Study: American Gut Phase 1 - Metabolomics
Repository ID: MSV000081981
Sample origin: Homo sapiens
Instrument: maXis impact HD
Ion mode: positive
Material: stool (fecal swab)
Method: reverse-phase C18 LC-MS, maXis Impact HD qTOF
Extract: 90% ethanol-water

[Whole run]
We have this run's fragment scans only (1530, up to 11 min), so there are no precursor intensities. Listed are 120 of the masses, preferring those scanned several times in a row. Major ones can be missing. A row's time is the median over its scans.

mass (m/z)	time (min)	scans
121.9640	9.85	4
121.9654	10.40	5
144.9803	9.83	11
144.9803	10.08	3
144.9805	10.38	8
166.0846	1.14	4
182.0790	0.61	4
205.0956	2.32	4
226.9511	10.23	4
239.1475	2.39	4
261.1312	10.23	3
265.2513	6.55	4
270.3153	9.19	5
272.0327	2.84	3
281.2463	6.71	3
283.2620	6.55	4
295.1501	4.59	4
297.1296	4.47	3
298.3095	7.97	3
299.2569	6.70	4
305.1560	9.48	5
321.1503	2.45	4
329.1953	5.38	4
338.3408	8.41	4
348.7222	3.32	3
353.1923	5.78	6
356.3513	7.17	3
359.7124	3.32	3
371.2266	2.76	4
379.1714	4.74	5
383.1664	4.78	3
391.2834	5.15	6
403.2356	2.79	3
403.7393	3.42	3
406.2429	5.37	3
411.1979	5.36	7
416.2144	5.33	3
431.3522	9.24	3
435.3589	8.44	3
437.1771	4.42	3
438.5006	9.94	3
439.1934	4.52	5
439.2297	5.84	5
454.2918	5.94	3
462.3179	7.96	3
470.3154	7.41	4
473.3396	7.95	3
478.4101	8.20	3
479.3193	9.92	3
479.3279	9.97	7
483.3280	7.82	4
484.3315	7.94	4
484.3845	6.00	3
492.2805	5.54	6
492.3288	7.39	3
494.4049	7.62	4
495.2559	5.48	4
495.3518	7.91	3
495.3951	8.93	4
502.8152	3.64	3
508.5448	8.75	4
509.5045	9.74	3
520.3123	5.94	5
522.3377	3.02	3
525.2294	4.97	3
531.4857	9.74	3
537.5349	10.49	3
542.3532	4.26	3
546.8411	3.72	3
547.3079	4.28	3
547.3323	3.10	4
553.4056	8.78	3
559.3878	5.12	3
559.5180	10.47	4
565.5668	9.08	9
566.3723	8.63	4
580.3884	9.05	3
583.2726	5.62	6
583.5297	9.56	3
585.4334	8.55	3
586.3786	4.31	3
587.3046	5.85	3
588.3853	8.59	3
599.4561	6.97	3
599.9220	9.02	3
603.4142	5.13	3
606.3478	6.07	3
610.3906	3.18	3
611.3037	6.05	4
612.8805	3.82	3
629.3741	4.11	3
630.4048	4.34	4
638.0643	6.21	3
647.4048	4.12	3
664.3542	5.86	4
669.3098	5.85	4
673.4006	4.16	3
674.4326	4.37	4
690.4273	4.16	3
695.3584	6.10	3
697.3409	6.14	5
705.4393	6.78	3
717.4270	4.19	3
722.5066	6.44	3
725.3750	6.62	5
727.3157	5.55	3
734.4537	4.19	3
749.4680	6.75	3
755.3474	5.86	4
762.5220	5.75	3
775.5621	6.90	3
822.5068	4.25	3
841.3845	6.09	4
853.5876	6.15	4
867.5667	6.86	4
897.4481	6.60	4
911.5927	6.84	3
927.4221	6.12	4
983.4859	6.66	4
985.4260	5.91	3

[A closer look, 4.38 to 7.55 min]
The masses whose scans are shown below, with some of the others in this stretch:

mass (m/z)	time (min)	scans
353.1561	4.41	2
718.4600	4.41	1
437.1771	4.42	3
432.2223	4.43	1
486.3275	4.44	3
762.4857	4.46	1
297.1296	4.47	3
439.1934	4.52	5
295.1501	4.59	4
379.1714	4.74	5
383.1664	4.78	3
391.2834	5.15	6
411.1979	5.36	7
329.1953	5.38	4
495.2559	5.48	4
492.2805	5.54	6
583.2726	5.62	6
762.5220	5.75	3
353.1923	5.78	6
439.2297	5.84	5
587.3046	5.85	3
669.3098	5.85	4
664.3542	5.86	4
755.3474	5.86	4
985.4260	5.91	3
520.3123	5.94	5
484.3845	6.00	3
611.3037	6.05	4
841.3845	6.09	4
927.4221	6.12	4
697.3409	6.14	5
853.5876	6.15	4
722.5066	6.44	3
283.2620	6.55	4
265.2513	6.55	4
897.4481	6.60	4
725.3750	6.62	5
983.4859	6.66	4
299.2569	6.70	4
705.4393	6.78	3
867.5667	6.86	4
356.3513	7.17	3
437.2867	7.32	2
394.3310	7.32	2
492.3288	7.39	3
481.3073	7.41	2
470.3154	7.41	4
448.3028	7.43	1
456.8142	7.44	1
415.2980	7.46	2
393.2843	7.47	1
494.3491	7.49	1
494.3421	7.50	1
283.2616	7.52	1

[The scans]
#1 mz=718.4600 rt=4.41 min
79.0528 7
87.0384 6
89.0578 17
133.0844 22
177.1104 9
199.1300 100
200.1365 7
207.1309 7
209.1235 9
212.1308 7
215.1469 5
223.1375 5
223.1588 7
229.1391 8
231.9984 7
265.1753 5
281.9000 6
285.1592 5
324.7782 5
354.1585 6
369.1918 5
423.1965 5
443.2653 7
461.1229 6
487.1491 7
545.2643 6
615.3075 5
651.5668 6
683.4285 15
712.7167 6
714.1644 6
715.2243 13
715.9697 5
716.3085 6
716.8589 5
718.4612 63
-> Tentative composition C33H68NO15+. A better scan would help confirm this. Some main peaks are unassigned, so the spectrum may be mixed.

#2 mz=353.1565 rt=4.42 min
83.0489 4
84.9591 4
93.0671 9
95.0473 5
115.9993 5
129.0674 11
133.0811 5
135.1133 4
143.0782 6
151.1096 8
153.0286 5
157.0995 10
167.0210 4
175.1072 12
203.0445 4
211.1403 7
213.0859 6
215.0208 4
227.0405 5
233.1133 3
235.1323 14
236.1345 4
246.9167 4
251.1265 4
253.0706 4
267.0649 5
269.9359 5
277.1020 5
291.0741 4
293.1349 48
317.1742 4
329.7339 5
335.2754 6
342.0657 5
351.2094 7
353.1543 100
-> Losses from the precursor: C2H4O2 to 293.1349. Tentative composition C16H26NaO7+.

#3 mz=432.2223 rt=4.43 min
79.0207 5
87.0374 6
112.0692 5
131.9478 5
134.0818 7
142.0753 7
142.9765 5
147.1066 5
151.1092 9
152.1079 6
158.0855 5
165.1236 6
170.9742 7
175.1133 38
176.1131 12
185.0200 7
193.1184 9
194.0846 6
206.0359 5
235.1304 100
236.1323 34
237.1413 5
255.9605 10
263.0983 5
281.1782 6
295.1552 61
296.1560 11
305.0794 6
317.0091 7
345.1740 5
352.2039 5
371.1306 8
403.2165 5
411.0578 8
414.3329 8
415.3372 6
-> Tentative composition C20H34NO9+. A better scan would help confirm this. Some main peaks are unassigned, so the spectrum may be mixed.

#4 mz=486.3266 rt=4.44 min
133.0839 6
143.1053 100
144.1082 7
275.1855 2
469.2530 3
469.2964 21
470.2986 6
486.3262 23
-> Tentative composition C22H48NO10+. Another ion of the same compound would help confirm this.

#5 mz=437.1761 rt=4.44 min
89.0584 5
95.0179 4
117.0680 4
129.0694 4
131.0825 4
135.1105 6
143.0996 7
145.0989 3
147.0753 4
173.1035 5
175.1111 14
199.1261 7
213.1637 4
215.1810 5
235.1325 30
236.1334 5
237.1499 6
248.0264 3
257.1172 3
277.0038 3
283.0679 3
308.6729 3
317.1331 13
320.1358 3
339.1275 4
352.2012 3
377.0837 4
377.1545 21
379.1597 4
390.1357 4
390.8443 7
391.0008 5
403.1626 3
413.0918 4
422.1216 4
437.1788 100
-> Losses from the precursor: C2H4O2 to 377.1545. The ion is C20H30NaO9+. A better scan would help confirm this.

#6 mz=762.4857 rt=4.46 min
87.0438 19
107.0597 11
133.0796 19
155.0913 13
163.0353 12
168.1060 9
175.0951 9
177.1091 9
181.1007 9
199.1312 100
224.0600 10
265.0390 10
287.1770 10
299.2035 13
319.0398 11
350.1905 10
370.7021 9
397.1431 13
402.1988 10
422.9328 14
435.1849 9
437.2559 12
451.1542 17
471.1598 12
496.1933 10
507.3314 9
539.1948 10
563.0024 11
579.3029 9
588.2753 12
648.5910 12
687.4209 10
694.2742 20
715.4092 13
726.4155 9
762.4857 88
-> Fragments with one fitting formula: 107.0597 C6H7N2+, 87.0438 C4H7O2+. No confident formula. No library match.

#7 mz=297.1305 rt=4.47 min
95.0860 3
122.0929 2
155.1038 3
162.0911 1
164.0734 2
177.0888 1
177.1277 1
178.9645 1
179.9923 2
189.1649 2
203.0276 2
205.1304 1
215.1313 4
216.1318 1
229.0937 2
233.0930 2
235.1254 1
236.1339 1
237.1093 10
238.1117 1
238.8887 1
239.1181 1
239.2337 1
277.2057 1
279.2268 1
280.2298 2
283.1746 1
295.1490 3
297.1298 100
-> Losses from the precursor: C2H4O2 to 237.1093. Likely formula C13H22O6 ([M+Na]+, ion C13H22NaO6+).

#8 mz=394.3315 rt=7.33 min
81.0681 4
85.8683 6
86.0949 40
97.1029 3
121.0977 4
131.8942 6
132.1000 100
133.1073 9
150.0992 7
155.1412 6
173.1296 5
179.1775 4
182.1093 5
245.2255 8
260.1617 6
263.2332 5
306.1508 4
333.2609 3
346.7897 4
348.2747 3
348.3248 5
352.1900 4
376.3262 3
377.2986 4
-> The ion is C24H44NO3+. A better scan would help confirm this. Some main peaks are unassigned, so the spectrum may be mixed.

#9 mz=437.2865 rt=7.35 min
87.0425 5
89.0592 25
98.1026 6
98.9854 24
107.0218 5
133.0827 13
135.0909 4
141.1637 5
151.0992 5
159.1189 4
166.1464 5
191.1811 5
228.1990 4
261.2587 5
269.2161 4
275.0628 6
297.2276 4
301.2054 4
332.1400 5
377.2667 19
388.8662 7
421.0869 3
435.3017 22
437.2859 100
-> Losses from the precursor: C2H4O2 to 377.2667. Tentative composition C23H42NaO6+. A better scan would help confirm this.

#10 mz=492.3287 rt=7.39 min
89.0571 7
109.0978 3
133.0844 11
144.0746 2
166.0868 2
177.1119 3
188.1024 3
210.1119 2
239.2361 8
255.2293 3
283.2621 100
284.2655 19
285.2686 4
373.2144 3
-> Tentative composition C28H46NO6+. A better scan would help confirm this. Estimated probability 0.83.

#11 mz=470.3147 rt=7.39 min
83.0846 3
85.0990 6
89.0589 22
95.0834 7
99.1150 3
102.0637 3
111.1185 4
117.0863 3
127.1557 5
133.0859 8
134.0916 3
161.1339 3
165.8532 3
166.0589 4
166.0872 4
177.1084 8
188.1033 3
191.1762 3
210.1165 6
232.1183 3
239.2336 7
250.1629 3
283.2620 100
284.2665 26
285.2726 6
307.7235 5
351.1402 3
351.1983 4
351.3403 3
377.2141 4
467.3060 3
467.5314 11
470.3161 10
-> Fragments with one fitting formula: 89.0589 C4H9O2+. No confident formula. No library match.

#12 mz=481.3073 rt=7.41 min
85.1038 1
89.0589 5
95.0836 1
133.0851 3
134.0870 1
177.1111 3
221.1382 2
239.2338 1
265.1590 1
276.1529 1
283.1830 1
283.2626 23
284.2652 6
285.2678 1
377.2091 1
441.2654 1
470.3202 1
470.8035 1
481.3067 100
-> Tentative composition C29H46KO3+. Another ion of the same compound would help confirm this. Estimated probability 0.68.

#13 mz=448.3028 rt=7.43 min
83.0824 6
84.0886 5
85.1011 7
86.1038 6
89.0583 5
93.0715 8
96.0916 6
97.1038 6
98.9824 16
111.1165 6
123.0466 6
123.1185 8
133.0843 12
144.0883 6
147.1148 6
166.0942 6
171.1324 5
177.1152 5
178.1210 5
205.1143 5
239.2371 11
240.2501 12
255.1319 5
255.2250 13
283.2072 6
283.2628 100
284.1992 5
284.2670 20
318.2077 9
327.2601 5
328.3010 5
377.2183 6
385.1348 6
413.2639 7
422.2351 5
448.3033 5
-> Tentative composition C26H42NO5+. A better scan would help confirm this. Estimated probability 0.81.

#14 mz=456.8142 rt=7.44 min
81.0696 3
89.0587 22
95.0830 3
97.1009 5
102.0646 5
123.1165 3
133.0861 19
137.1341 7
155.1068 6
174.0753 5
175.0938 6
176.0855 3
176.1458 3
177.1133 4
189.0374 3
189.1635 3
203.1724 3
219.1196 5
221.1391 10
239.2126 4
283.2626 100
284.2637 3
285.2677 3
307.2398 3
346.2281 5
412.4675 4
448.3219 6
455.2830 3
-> Fragments with one fitting formula: 155.1068 C9H15O2+, 89.0587 C4H9O2+. No confident formula. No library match.

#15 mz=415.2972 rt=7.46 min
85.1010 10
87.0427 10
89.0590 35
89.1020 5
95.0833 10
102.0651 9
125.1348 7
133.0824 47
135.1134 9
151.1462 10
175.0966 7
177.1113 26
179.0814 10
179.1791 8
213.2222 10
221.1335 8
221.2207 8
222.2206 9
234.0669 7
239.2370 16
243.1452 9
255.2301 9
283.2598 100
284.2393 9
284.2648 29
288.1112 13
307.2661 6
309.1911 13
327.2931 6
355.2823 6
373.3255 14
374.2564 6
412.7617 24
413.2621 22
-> Fragments with one fitting formula: 102.0651 C3H8N3O+, 89.0590 C4H9O2+, 85.1010 C6H13+. No confident formula. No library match.

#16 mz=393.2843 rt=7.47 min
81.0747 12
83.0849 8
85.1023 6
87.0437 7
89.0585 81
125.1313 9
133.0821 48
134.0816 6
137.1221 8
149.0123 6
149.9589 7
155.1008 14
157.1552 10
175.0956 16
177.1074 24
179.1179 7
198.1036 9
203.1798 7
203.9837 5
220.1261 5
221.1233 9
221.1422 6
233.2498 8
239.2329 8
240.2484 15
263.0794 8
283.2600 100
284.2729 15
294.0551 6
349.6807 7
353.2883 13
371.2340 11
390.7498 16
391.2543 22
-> Fragments with one fitting formula: 134.0816 C5H12NO3+, 125.1313 C9H17+, 89.0585 C4H9O2+, 87.0437 C4H7O2+, 83.0849 C6H11+. No confident formula. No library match.

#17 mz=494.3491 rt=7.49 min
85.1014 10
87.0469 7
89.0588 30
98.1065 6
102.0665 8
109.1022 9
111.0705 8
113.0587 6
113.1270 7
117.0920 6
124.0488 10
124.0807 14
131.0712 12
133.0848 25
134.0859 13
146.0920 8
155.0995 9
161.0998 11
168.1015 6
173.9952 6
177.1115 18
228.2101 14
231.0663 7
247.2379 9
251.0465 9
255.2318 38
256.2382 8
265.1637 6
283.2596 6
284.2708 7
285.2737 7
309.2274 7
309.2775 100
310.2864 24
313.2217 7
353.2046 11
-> Tentative composition C28H48NO6+. A better scan would help confirm this. Estimated probability 0.77.

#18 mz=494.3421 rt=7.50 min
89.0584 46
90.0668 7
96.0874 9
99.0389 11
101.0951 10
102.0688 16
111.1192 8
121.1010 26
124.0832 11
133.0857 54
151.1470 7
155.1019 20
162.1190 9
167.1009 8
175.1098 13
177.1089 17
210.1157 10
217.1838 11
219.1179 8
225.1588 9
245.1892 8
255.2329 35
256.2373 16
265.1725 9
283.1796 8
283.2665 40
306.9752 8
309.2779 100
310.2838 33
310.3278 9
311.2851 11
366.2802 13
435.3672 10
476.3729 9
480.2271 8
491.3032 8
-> Tentative composition C26H49NNaO6+. A better scan would help confirm this.

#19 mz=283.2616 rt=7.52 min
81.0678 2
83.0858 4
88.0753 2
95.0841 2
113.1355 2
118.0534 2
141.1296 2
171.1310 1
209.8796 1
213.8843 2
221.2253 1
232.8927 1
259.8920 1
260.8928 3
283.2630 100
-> The ion is C18H35O2+. A better scan would help confirm this.

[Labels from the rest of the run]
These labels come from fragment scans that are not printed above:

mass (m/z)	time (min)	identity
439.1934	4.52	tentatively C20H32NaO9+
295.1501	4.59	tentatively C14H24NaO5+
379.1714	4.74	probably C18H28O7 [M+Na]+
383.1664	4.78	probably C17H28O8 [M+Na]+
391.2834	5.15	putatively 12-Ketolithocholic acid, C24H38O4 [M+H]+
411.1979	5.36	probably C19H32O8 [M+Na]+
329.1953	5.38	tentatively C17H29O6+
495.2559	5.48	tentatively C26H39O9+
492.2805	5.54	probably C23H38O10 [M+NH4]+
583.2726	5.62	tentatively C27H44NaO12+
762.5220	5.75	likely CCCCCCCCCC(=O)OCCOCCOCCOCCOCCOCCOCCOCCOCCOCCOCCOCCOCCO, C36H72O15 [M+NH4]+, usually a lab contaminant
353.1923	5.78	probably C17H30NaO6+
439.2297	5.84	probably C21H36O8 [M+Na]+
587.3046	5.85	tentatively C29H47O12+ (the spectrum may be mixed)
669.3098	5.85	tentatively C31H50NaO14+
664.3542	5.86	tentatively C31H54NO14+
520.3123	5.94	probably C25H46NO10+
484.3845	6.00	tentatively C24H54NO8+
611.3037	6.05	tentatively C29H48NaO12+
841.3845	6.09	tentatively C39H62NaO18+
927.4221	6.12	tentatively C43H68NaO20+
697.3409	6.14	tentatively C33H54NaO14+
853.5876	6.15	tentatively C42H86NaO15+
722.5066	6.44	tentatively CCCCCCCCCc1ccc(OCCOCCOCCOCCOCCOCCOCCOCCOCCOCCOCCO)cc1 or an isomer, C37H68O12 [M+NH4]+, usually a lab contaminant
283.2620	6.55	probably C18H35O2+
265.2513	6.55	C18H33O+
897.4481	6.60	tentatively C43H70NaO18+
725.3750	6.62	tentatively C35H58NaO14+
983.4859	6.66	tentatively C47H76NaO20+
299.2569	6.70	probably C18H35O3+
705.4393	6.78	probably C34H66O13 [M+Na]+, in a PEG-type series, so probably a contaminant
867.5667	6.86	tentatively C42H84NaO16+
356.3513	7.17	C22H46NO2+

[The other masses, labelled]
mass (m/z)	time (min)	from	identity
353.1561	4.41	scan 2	tentatively C16H26NaO7+
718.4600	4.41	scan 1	tentatively C33H68NO15+ (the spectrum may be mixed), in a PEG-type series, so probably a contaminant
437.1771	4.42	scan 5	probably C20H30NaO9+
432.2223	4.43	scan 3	tentatively C20H34NO9+ (the spectrum may be mixed)
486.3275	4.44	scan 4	tentatively C22H48NO10+, in a PEG-type series, so probably a contaminant
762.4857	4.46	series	likely a PEG-type polymer or detergent, one of a series 44.026 Da apart in neutral mass
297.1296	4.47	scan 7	probably C13H22O6 [M+Na]+
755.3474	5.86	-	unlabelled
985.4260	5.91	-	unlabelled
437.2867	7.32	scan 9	tentatively C23H42NaO6+
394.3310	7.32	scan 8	probably C24H44NO3+ (the spectrum may be mixed)
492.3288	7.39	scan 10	tentatively C28H46NO6+
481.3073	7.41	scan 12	tentatively C29H46KO3+
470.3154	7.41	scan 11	unlabelled
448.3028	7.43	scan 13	tentatively C26H42NO5+
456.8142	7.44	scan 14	unlabelled
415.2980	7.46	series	likely a PEG-type polymer or detergent, one of a series 44.026 Da apart in neutral mass
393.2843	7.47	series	likely a PEG-type polymer or detergent, one of a series 44.026 Da apart in neutral mass
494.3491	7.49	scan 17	tentatively C28H48NO6+
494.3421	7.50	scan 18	tentatively C26H49NNaO6+
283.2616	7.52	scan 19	probably C18H35O2+